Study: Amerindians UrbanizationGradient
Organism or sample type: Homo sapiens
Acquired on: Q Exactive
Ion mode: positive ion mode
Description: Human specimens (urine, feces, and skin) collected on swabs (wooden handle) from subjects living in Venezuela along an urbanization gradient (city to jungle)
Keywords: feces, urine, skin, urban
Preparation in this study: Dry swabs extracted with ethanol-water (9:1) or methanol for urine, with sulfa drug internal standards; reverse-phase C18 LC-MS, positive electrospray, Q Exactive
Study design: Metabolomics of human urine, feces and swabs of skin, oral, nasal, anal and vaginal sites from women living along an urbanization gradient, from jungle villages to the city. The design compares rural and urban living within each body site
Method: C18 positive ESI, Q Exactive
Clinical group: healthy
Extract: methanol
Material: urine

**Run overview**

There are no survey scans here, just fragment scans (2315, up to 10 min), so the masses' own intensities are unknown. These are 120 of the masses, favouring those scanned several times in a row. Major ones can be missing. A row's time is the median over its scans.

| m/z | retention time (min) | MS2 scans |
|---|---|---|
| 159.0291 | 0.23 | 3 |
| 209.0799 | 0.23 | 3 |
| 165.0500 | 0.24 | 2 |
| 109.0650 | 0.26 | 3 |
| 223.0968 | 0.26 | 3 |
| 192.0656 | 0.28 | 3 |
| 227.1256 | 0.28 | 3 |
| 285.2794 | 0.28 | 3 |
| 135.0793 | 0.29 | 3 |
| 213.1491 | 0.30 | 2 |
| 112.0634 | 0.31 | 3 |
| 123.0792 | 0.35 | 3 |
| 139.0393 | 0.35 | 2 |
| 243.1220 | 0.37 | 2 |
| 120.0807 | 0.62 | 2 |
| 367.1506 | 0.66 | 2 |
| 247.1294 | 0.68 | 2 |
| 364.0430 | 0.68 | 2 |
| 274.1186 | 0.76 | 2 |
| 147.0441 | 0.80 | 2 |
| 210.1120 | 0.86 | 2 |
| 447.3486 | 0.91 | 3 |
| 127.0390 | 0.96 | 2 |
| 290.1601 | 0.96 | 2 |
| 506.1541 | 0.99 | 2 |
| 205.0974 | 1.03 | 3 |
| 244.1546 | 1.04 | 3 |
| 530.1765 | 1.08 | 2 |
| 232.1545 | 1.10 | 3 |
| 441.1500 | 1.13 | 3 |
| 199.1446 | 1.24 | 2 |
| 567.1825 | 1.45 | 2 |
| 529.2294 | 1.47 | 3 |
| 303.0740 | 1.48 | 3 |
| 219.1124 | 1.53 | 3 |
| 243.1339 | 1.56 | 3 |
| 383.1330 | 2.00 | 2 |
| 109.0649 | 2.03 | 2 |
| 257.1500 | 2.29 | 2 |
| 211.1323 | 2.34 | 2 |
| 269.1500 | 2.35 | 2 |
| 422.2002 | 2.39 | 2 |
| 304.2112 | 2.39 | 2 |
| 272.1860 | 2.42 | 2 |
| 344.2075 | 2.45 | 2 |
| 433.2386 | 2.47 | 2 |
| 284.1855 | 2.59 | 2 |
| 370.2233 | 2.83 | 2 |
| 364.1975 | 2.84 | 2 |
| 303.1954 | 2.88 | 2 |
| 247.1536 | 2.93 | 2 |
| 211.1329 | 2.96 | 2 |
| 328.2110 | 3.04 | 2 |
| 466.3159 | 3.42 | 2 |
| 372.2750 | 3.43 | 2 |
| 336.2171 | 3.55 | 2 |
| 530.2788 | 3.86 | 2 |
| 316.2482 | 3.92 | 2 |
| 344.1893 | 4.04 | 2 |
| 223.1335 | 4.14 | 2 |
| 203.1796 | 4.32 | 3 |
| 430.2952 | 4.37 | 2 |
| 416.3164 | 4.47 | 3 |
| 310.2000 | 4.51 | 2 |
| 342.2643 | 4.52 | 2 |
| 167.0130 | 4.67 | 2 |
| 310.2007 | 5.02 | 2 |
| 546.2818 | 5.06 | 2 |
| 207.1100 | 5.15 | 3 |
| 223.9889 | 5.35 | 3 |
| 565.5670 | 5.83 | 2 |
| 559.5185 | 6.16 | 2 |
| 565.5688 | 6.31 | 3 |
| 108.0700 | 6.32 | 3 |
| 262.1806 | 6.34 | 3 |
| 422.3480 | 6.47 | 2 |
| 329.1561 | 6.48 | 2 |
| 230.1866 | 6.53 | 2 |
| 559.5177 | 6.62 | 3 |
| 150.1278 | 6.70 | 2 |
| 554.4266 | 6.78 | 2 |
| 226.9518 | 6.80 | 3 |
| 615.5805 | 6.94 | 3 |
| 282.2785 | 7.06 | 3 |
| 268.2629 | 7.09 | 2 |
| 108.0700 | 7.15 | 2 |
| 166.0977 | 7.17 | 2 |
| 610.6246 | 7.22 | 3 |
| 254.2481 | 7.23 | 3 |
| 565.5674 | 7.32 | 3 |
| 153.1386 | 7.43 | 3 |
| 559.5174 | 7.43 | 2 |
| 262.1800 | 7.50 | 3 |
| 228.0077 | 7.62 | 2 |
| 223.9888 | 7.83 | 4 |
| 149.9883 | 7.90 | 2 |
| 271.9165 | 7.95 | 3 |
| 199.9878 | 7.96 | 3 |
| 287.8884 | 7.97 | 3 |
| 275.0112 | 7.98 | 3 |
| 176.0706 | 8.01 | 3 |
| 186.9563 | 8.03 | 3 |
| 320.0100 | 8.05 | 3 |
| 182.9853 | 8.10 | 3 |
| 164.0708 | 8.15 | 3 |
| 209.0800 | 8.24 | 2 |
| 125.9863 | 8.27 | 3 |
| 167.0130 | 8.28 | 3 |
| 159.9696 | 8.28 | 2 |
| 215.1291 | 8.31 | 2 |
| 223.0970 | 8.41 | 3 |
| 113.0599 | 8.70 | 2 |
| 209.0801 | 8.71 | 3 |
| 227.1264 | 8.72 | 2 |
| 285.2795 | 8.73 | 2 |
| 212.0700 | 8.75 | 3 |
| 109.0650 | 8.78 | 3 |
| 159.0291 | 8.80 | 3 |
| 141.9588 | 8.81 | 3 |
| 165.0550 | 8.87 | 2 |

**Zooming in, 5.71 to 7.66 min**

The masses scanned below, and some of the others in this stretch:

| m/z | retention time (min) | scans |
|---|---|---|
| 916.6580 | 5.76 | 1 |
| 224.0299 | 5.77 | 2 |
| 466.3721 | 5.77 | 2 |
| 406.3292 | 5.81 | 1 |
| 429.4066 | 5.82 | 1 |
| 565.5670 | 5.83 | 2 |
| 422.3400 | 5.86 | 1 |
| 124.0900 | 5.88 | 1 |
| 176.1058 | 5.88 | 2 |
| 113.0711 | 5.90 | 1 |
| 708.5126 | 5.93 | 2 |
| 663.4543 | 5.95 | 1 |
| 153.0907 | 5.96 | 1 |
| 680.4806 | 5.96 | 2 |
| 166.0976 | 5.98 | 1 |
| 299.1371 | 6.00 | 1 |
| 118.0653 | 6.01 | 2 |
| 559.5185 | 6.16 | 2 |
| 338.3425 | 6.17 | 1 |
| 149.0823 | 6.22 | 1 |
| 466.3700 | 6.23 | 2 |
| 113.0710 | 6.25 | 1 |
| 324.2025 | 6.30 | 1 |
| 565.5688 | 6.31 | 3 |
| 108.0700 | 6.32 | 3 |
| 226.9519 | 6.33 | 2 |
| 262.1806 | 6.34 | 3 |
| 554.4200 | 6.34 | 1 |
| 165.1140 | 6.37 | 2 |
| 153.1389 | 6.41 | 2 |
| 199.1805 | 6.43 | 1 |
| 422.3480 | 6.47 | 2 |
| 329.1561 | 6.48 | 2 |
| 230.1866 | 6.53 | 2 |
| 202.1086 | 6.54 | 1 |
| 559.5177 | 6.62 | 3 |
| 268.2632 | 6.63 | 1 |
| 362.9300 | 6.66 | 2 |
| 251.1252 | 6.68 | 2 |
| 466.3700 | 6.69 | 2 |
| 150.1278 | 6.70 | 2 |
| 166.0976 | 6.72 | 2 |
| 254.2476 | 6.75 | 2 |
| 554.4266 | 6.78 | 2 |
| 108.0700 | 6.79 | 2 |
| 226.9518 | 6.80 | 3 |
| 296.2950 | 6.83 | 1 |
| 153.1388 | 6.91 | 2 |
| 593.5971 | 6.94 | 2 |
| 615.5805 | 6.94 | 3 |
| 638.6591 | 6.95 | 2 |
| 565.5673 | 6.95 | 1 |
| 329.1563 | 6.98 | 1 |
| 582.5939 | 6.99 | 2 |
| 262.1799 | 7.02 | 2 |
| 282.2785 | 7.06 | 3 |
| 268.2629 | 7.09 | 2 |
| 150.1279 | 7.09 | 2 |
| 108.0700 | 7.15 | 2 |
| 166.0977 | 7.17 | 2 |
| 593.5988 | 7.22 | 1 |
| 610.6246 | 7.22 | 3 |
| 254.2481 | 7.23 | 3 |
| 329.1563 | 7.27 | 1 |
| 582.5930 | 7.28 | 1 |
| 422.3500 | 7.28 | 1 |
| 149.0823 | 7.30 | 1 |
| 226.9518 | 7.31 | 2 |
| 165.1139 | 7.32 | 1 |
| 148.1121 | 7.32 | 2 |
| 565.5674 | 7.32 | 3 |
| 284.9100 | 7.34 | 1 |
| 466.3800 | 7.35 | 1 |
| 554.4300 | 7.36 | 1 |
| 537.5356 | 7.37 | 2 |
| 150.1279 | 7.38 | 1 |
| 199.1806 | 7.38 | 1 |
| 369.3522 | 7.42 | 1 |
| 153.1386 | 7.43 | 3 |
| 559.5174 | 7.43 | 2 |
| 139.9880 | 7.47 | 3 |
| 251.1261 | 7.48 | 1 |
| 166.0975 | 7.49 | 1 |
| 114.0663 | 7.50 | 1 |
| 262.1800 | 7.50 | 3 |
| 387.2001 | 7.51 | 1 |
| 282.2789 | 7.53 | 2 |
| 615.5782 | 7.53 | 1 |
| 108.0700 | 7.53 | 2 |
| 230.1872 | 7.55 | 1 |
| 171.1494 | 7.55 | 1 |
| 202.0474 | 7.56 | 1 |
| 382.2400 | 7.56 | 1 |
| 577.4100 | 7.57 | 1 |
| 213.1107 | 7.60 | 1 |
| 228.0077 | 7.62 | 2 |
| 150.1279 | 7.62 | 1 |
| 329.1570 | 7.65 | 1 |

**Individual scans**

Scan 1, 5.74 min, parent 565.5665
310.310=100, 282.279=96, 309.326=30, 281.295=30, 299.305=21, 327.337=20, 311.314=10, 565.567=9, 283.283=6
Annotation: [M+H]+ of C36H72N2O2; probably N-[2-(hexadecanoylamino)ethyl]octadecanamide, CCCCCCCCCCCCCCCCCC(=O)NCCNC(=O)CCCCCCCCCCCCCCC or a near isomer. Likely class: Fatty Acyls.
Assigned peaks:
565.567: precursor
327.337: C20H43N2O+
310.310: C20H40NO+
309.326: C20H41N2+
299.305: C18H39N2O+
282.279: C18H36NO+
281.295: C18H37N2+

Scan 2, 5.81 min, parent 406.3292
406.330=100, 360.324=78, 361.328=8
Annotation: Best ion formula, uncertain: C23H45NNaO3+.
Assigned peaks:
406.330: precursor
360.324: C22H43NNaO+ loss of CH2O2
Possible structures for C23H45NO3 [M+Na]+ (probability):
11-(dodecanoylamino)undecanoic acid, CCCCCCCCCCCC(=O)NCCCCCCCCCCC(=O)O, p=9%
Serinolamide A, CCCCCCCCCCCCCC=CCCC(=O)N(C)C(CO)COC, p=4%
other, p=87%

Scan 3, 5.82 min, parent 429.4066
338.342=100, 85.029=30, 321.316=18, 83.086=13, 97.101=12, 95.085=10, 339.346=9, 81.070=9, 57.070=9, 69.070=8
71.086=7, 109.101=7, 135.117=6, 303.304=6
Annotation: Best ion formula, uncertain: C25H53N2O3+. This scan alone may not settle the call.
Assigned peaks:
338.342: C22H44NO+ loss of C3H9NO2
321.316: C22H41O+
303.304: C22H39+
135.117: C10H15+
109.101: C8H13+
97.101: C7H13+
95.085: C7H11+
85.029: C4H5O2+
83.086: C6H11+
81.070: C6H9+
71.086: C5H11+
69.070: C5H9+
57.070: C4H9+

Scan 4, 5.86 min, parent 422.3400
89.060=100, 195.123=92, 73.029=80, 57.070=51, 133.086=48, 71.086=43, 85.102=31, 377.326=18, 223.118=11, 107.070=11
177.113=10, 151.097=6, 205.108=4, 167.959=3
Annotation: Low-mass fragments fit 133.086 C6H13O3+, 107.070 C4H11O3+, 89.060 C4H9O2+, 85.102 C6H13+, 73.029 C3H5O2+, 71.086 C5H11+, 57.070 C4H9+.

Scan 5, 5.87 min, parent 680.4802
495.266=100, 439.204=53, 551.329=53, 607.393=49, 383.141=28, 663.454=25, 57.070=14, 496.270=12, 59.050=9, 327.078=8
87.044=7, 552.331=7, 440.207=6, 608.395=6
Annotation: Likely Tris(2,4-di-tert-butylphenyl)phosphate, CC(C)(C)c1ccc(OP(=O)(Oc2ccc(C(C)(C)C)cc2C(C)(C)C)Oc2ccc(C(C)(C)C)cc2C(C)(C)C)c(C(C)(C)C)c1 (C42H63O4P, [M+NH4]+). Likely class: Organic phosphoric acids and derivatives.
Assigned peaks:
663.454: C42H64O4P+ loss of NH3
607.393: C38H56O4P+ loss of C4H11N
551.329: C34H48O4P+
495.266: C30H40O4P+
439.204: C26H32O4P+
383.141: C22H24O4P+
327.078: C18H16O4P+
59.050: C3H7O+
57.070: C4H9+
Possible structures for C42H63O4P [M+NH4]+ (probability):
Tris(2,4-di-tert-butylphenyl)phosphate, CC(C)(C)c1ccc(OP(=O)(Oc2ccc(C(C)(C)C)cc2C(C)(C)C)Oc2ccc(C(C)(C)C)cc2C(C)(C)C)c(C(C)(C)C)c1, p=86%
other, p=14%

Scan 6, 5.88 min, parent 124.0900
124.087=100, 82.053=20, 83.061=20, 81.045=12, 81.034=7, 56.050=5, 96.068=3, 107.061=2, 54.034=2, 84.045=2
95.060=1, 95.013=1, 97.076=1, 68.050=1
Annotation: Low-mass fragments fit 81.034 C5H5O+.

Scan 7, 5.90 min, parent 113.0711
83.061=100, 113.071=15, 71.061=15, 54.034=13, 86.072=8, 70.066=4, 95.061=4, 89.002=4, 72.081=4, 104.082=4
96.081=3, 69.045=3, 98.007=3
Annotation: C5H9N2O+; most likely C5H8N2O as [M+H]+. No structure assigned.
Assigned peaks:
113.071: precursor
95.061: C5H7N2+ loss of H2O
83.061: C4H7N2+ loss of CH2O
71.061: C3H7N2+ loss of C2H2O
70.066: C4H8N+ loss of HNCO
54.034: C3H4N+ loss of C2H5NO

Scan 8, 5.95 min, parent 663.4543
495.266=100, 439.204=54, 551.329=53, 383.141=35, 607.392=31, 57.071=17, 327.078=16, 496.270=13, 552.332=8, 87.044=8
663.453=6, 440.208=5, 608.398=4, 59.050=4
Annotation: Appears at about the same time as scan 5, and together they fit one molecule, C42H63O4P, as [M+NH4]+ there and [M+H]+ here. Tris(2,4-di-tert-butylphenyl)phosphate, C42H63O4P, [M+H]+, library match (level 2). SMILES CC(C)(C)c1ccc(OP(=O)(Oc2ccc(C(C)(C)C)cc2C(C)(C)C)Oc2ccc(C(C)(C)C)cc2C(C)(C)C)c(C(C)(C)C)c1. Class: Organic acids and derivatives > Organic phosphoric acids and derivatives.
Assigned peaks:
663.453: precursor
607.392: C38H56O4P+ loss of C4H8
551.329: C34H48O4P+
495.266: C30H40O4P+
439.204: C26H32O4P+
383.141: C22H24O4P+
327.078: C18H16O4P+

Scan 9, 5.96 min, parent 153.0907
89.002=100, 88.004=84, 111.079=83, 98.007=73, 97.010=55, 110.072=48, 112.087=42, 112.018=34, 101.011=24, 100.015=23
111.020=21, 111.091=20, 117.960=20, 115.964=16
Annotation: Mass differences fit C2H2O to 111.079. Low-mass fragments fit 111.091 C6H11N2+, 110.072 C5H8N3+.

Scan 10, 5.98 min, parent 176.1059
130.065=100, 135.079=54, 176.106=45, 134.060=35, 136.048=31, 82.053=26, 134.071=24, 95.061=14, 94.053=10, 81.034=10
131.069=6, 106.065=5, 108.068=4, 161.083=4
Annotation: Mass differences fit C3H6 to 134.060. Low-mass fragments fit 134.071 C7H8N3+, 130.065 C9H8N+, 81.034 C5H5O+.

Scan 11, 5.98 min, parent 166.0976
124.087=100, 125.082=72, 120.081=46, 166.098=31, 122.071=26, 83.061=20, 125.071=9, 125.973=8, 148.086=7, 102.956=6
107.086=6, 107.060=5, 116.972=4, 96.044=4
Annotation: C8H12N3O+; most likely C8H11N3O as [M+H]+. No structure assigned.
Assigned peaks:
166.098: precursor
148.086: C8H10N3+ loss of H2O
125.071: C6H9N2O+ loss of C2H3N
124.087: C6H10N3+ loss of C2H2O
122.071: C6H8N3+ loss of C2H4O
107.060: C6H7N2+ loss of C2H5NO
83.061: C4H7N2+ loss of C4H5NO
Possible structures for C8H11N3O [M+H]+ (probability):
N-(2,5-dimethylpyrimidin-4-yl)acetamide, CC(=O)Nc1nc(C)ncc1C (in silico), p=9%
CC(=O)Nc1cnc(C)nc1C (in silico), p=4%
CC(=O)Nc1nc(C)cnc1C (in silico), p=4%
other, p=83%

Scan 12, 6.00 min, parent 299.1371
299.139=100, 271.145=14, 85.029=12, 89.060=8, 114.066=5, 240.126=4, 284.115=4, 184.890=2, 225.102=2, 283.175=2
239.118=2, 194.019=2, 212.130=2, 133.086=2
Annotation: Best ion formula, uncertain: C17H19N2O3+.
Assigned peaks:
299.139: precursor
284.115: C16H16N2O3+•
271.145: C16H19N2O2+ loss of CO
240.126: C15H16N2O+•
239.118: C15H15N2O+ loss of C2H4O2
225.102: C14H13N2O+ loss of C3H6O2
212.130: C14H16N2+•
85.029: C4H5O2+

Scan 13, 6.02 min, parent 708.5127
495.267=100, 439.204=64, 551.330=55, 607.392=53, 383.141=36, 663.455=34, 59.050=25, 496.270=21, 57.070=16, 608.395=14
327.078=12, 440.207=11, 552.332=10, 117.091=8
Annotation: Mass differences fit C2H7N to 663.455. Low-mass fragments fit 117.091 C6H13O2+, 59.050 C3H7O+, 57.070 C4H9+.

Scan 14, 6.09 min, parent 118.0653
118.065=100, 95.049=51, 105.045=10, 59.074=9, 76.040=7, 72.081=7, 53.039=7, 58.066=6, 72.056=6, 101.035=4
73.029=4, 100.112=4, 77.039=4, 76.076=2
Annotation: Ion formula C8H8N+; adduct and structure open.

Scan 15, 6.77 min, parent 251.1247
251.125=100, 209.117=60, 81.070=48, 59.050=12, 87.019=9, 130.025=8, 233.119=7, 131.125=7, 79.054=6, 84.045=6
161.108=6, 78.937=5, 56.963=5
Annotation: Low-mass fragments fit 84.045 C4H6NO+, 81.070 C6H9+, 79.054 C6H7+, 59.050 C3H7O+.

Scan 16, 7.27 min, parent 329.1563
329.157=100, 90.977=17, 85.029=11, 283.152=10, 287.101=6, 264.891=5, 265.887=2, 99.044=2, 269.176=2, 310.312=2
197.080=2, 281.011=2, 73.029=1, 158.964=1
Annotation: Best ion formula, uncertain: C14H26NaO7+. This ion alone may not settle the call.

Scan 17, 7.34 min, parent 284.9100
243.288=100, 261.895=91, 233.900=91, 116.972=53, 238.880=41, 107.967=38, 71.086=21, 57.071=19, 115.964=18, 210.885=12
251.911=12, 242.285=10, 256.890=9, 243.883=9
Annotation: Reads as inorganic or metal-containing ion.

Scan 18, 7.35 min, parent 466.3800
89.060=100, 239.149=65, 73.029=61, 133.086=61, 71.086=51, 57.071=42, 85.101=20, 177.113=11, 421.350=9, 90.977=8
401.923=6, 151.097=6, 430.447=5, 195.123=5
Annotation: Low-mass fragments fit 133.086 C6H13O3+, 89.060 C4H9O2+, 85.101 C6H13+, 73.029 C3H5O2+, 71.086 C5H11+, 57.071 C4H9+.

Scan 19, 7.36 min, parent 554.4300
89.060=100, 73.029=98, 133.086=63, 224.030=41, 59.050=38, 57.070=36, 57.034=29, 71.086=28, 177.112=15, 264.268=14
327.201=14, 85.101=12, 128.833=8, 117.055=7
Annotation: Low-mass fragments fit 133.086 C6H13O3+, 117.055 C5H9O3+, 89.060 C4H9O2+, 85.101 C6H13+, 73.029 C3H5O2+, 71.086 C5H11+, 59.050 C3H7O+, 57.070 C4H9+, 57.034 C3H5O+.

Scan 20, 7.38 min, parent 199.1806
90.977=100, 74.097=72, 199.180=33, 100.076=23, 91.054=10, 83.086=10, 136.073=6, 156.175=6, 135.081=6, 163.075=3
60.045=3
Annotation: C11H23N2O+; most likely C11H22N2O as [M+H]+. No structure assigned. Likely class: Organic carbonic acids and derivatives.
Assigned peaks:
199.180: precursor
156.175: C10H22N+ loss of HNCO
100.076: C5H10NO+ loss of C6H13N
91.054: C7H7+
83.086: C6H11+
74.097: C4H12N+
Possible structures for C11H22N2O [M+H]+ (probability):
3-cyclohexyl-1,1-diethylurea, CCN(CC)C(=O)NC1CCCCC1, p=37%
other, p=63%

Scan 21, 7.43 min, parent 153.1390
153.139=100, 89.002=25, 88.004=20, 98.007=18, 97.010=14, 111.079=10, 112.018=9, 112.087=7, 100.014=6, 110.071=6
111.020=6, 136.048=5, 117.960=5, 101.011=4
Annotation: Best ion formula, uncertain: C9H17N2+. This scan alone may not settle the call.

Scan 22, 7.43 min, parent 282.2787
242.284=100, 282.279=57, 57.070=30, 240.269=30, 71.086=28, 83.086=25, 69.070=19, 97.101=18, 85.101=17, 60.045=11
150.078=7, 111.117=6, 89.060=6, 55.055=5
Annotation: Best ion formula, uncertain: C18H36NO+.
Assigned peaks:
282.279: precursor
240.269: C16H34N+ loss of C2H2O
111.117: C8H15+
97.101: C7H13+
85.101: C6H13+
83.086: C6H11+
71.086: C5H11+
69.070: C5H9+
60.045: C2H6NO+
57.070: C4H9+
55.055: C4H7+
Possible structures for C18H37NO2 [M+H-H2O]+ (probability):
N-[(2S,3R)-3-hydroxyhexadecan-2-yl]acetamide, CCCCCCCCCCCCCC(O)C(C)NC(C)=O, p=13%
N-(16-hydroxyhexadecyl)acetamide, CC(=O)NCCCCCCCCCCCCCCCCO, p=5%
N-(1-hydroxyhexadecan-2-yl)acetamide, CCCCCCCCCCCCCCC(CO)NC(C)=O, p=3%
other, p=79%

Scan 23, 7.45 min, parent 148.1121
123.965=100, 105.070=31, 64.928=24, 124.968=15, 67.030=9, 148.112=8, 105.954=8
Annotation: Best ion formula, uncertain: C10H14N+. The call may need more than this one scan. Much of the strong signal is not assigned to this ion.

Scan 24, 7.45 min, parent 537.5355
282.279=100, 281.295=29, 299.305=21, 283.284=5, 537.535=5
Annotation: [M+H]+ of C34H68N2O2; a weak lead is N-[2-(hexadecanoylamino)ethyl]hexadecanamide, CCCCCCCCCCCCCCCC(=O)NCCNC(=O)CCCCCCCCCCCCCCC or something close to it. Likely class: Fatty Acyls.
Assigned peaks:
537.535: precursor
299.305: C18H39N2O+
282.279: C18H36NO+
281.295: C18H37N2+

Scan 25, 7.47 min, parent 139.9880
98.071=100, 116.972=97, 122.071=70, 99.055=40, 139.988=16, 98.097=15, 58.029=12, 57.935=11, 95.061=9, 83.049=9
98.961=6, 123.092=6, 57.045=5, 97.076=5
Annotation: Reads as inorganic or metal-containing ion. This scan alone may not settle the call.

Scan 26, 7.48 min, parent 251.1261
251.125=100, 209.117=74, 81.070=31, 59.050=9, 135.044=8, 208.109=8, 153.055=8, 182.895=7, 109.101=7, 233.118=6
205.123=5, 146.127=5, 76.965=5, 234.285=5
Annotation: Low-mass fragments fit 109.101 C8H13+, 81.070 C6H9+, 59.050 C3H7O+.

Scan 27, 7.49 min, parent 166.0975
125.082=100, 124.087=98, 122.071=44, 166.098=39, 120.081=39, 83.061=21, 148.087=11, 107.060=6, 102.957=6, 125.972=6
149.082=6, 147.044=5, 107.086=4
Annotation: C8H12N3O+; most likely C8H11N3O as [M+H]+. No structure assigned.
Assigned peaks:
166.098: precursor
148.087: C8H10N3+ loss of H2O
124.087: C6H10N3+ loss of C2H2O
122.071: C6H8N3+ loss of C2H4O
107.060: C6H7N2+ loss of C2H5NO
83.061: C4H7N2+ loss of C4H5NO
Possible structures for C8H11N3O [M+H]+ (probability):
N-[(2-methylpyrimidin-4-yl)methyl]acetamide, CC(=O)NCc1ccnc(C)n1, p=5%
CC(=O)Cc1cnc(C)nc1N (in silico), p=5%
Cc1ncc(CCC=O)c(N)n1 (in silico), p=3%
other, p=87%

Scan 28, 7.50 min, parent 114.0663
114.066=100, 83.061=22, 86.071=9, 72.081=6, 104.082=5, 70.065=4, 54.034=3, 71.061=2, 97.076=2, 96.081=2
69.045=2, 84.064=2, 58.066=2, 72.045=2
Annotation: C4H8N3O+; most likely C4H7N3O as [M+H]+. No structure assigned.

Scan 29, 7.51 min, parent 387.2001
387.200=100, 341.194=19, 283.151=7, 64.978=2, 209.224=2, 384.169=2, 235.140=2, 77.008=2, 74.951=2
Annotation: C17H32NaO8+; most likely C17H32O8 as [M+Na]+. No structure assigned. This ion alone may not settle the call.
Assigned peaks:
387.200: precursor
341.194: C16H30NaO6+ loss of CH2O2
283.151: C13H24NaO5+

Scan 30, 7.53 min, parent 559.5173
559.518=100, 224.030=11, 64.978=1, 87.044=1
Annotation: Ion formula C34H68N2NaO2+; adduct and structure open. This ion alone may not settle the call.

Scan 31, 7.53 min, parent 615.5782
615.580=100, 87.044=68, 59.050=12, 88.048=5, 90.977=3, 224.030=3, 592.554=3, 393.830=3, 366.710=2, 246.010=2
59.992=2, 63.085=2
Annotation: Reads as inorganic or metal-containing ion. This scan alone may not settle the call.

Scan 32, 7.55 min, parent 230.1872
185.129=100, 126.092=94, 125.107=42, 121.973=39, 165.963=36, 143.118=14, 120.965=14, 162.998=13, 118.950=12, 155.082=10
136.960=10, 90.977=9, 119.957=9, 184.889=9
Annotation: Best ion formula, uncertain: C11H24N3O2+.
Assigned peaks:
185.129: C9H17N2O2+ loss of C2H7N
143.118: C7H15N2O+ loss of C4H9NO
126.092: C7H12NO+
125.107: C7H13N2+
Possible structures for C11H20N2O2 [M+NH4]+ (probability):
N-[3-(2-oxopyrrolidin-1-yl)propyl]butanamide, CCCC(=O)NCCCN1CCCC1=O, p=20%
other, p=80%

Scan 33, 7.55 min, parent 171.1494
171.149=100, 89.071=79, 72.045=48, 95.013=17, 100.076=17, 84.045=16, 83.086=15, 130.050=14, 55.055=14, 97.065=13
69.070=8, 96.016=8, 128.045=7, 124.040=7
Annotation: [M+H]+ of C9H18N2O; a weak lead is 3-Cyclohexyl-1,1-dimethylurea, CN(C)C(=O)NC1CCCCC1 or something close to it.
Assigned peaks:
171.149: precursor
100.076: C5H10NO+ loss of C4H9N
97.065: C6H9O+ loss of C3H10N2
89.071: C3H9N2O+ loss of C6H10
84.045: C4H6NO+ loss of C5H13N
83.086: C6H11+ loss of C3H8N2O
72.045: C3H6NO+ loss of C6H13N
69.070: C5H9+
55.055: C4H7+
Possible structures for C9H18N2O [M+H]+ (probability):
3-Cyclohexyl-1,1-dimethylurea, CN(C)C(=O)NC1CCCCC1, p=45%
other, p=55%

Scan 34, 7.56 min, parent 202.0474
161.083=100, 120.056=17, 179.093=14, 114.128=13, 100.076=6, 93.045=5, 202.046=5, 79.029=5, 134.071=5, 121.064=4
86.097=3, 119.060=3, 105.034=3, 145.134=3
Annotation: Best ion formula, uncertain: C9H9NNaO3+. Much of the strong signal is not assigned to this ion.

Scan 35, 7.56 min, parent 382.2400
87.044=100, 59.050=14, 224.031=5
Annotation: Low-mass fragments fit 87.044 C4H7O2+, 59.050 C3H7O+. Formula candidates: C21H36NO3S+ 0.10.

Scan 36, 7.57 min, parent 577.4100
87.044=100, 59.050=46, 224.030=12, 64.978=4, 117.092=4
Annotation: Low-mass fragments fit 87.044 C4H7O2+, 59.050 C3H7O+.

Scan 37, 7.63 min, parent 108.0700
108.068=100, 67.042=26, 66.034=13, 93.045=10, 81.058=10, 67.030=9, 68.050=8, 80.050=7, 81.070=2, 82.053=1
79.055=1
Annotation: Low-mass fragments fit 93.045 C5H5N2+, 80.050 C5H6N+, 68.050 C4H6N+, 67.030 C3H3N2+, 66.034 C4H4N+.

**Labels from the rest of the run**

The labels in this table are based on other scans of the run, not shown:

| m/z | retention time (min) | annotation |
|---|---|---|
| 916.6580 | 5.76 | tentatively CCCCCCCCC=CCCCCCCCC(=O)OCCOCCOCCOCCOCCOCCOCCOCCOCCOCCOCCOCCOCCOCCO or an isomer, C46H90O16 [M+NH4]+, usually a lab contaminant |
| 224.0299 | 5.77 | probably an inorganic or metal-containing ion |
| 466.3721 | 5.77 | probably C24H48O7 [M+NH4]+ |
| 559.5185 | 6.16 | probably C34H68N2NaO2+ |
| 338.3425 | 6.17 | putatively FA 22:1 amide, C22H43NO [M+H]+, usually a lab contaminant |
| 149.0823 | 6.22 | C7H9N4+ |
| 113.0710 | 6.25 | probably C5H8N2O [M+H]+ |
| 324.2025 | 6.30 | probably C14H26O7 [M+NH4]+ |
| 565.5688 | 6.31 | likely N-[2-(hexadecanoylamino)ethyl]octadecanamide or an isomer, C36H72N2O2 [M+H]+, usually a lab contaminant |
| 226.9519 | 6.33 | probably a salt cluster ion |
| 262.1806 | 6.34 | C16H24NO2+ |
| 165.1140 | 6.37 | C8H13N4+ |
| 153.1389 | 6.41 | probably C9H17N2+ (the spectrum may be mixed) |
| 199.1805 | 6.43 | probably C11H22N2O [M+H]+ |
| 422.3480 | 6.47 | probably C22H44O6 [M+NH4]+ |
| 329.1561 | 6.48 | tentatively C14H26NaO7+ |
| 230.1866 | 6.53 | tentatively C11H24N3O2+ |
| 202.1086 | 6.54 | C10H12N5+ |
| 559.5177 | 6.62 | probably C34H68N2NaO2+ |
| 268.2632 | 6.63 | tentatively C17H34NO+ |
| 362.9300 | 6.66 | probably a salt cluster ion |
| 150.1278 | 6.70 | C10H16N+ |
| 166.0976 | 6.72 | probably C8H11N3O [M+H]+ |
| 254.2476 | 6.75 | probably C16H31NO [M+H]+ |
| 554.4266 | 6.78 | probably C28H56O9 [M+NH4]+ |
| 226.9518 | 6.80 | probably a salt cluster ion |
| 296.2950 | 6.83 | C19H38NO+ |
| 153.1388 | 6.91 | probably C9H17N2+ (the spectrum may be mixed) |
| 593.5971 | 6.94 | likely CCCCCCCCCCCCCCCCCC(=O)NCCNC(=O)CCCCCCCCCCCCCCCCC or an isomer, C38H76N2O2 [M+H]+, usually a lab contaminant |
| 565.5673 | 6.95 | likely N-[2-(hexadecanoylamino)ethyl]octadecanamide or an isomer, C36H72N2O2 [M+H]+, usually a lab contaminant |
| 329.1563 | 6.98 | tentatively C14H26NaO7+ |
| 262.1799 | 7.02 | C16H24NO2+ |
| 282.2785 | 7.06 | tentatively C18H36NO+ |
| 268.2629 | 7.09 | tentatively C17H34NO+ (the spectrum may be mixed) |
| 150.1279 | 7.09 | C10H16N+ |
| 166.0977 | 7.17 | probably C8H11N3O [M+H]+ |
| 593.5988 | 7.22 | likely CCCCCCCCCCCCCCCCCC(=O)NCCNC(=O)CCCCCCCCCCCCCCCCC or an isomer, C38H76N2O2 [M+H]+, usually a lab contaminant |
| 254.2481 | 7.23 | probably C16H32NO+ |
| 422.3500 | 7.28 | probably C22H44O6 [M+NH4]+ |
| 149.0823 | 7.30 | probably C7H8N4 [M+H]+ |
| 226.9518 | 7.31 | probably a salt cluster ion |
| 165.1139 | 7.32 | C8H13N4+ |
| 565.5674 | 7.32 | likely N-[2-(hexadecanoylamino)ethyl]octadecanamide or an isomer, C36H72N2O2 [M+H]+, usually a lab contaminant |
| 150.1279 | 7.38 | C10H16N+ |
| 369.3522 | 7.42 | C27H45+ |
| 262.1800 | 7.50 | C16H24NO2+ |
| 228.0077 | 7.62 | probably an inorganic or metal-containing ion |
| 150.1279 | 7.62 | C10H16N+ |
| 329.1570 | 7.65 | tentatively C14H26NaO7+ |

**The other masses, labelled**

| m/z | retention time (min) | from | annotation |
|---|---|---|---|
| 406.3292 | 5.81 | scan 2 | tentatively C23H45NNaO3+ |
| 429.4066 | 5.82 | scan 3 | tentatively C25H53N2O3+ |
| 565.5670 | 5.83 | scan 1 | likely N-[2-(hexadecanoylamino)ethyl]octadecanamide or an isomer, C36H72N2O2 [M+H]+, usually a lab contaminant |
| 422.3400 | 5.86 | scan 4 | unknown |
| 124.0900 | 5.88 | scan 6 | unknown |
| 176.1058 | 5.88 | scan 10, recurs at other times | unknown (perhaps background, or a peak's tail) |
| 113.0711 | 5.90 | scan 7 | probably C5H8N2O [M+H]+ |
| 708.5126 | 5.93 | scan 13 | unknown |
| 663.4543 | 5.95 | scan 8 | putatively Tris(2,4-di-tert-butylphenyl)phosphate, C42H63O4P [M+H]+, usually a lab contaminant |
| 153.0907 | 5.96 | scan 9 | unknown |
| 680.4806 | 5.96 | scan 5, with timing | probably [M+NH4]+ of the molecule that gives 663.4543 (putatively Tris(2,4-di-tert-butylphenyl)phosphate), usually a lab contaminant |
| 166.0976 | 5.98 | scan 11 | probably C8H11N3O [M+H]+ |
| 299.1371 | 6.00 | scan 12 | tentatively C17H19N2O3+ |
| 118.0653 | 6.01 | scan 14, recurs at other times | probably C8H8N+ (perhaps background, or a peak's tail) |
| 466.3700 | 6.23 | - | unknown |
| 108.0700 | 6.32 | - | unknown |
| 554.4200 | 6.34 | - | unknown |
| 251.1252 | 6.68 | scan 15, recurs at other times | unknown (perhaps background, or a peak's tail) |
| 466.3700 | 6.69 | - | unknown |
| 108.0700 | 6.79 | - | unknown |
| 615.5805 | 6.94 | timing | probably [M+Na]+ of the molecule that gives 593.5971 (C38H76N2O2), usually a lab contaminant |
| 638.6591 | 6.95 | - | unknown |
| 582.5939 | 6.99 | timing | probably [M+NH4]+ of the molecule that gives 565.5673 (likely N-[2-(hexadecanoylamino)ethyl]octadecanamide or an isomer), usually a lab contaminant |
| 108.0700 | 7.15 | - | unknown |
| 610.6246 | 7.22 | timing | probably [M+NH4]+ of the molecule that gives 593.5988 (C38H76N2O2), usually a lab contaminant |
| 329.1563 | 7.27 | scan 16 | tentatively C14H26NaO7+ |
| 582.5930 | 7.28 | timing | probably [M+NH4]+ of the molecule that gives 565.5674 (likely N-[2-(hexadecanoylamino)ethyl]octadecanamide or an isomer), usually a lab contaminant |
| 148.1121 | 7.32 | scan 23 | tentatively C10H14N+ (the spectrum may be mixed) |
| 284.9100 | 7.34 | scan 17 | probably an inorganic or metal-containing ion |
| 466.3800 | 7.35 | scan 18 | unknown |
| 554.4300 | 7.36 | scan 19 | unknown |
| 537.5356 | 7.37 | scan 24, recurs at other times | tentatively N-[2-(hexadecanoylamino)ethyl]hexadecanamide or an isomer, C34H68N2O2 [M+H]+, usually a lab contaminant (perhaps background, or a peak's tail) |
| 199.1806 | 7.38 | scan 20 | probably C11H22N2O [M+H]+ |
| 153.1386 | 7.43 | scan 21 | tentatively C9H17N2+ |
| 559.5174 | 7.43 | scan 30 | probably C34H68N2NaO2+ |
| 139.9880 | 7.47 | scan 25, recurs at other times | probably an inorganic or metal-containing ion (perhaps background, or a peak's tail) |
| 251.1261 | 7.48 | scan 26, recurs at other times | unknown (perhaps background, or a peak's tail) |
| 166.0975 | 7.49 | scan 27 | probably C8H11N3O [M+H]+ |
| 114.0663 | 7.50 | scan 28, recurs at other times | probably C4H7N3O [M+H]+ (perhaps background, or a peak's tail) |
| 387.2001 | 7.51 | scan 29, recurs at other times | probably C17H32O8 [M+Na]+ (perhaps background, or a peak's tail) |
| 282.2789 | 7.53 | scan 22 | tentatively C18H36NO+ |
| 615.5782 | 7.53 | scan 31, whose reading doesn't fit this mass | unknown |
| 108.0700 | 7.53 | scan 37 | unknown |
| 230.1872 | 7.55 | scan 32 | tentatively C11H24N3O2+ |
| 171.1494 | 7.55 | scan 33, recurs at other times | tentatively 3-Cyclohexyl-1,1-dimethylurea or an isomer, C9H18N2O [M+H]+ (perhaps background, or a peak's tail) |
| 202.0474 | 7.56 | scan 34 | tentatively C9H9NNaO3+ (the spectrum may be mixed) |
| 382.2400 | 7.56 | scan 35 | unknown |
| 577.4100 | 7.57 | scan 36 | unknown |
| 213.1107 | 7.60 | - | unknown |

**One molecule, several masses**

- At 5.95 min, 2 masses probably come from one molecule, putatively Tris(2,4-di-tert-butylphenyl)phosphate (C42H63O4P), usually a lab contaminant: 663.4543 [M+H]+ and 680.4806 [M+NH4]+.
- At 6.94 min, 2 masses probably come from one molecule, likely CCCCCCCCCCCCCCCCCC(=O)NCCNC(=O)CCCCCCCCCCCCCCCCC or an isomer (C38H76N2O2), usually a lab contaminant: 593.5971 [M+H]+ and 615.5805 [M+Na]+.
- At 6.95 min, 2 masses probably come from one molecule, likely N-[2-(hexadecanoylamino)ethyl]octadecanamide or an isomer (C36H72N2O2), usually a lab contaminant: 565.5673 [M+H]+ and 582.5939 [M+NH4]+.
- At 7.22 min, 2 masses probably come from one molecule, likely CCCCCCCCCCCCCCCCCC(=O)NCCNC(=O)CCCCCCCCCCCCCCCCC or an isomer (C38H76N2O2), usually a lab contaminant: 593.5988 [M+H]+ and 610.6246 [M+NH4]+.
- At 7.32 min, 2 masses probably come from one molecule, likely N-[2-(hexadecanoylamino)ethyl]octadecanamide or an isomer (C36H72N2O2), usually a lab contaminant: 565.5674 [M+H]+ and 582.5930 [M+NH4]+.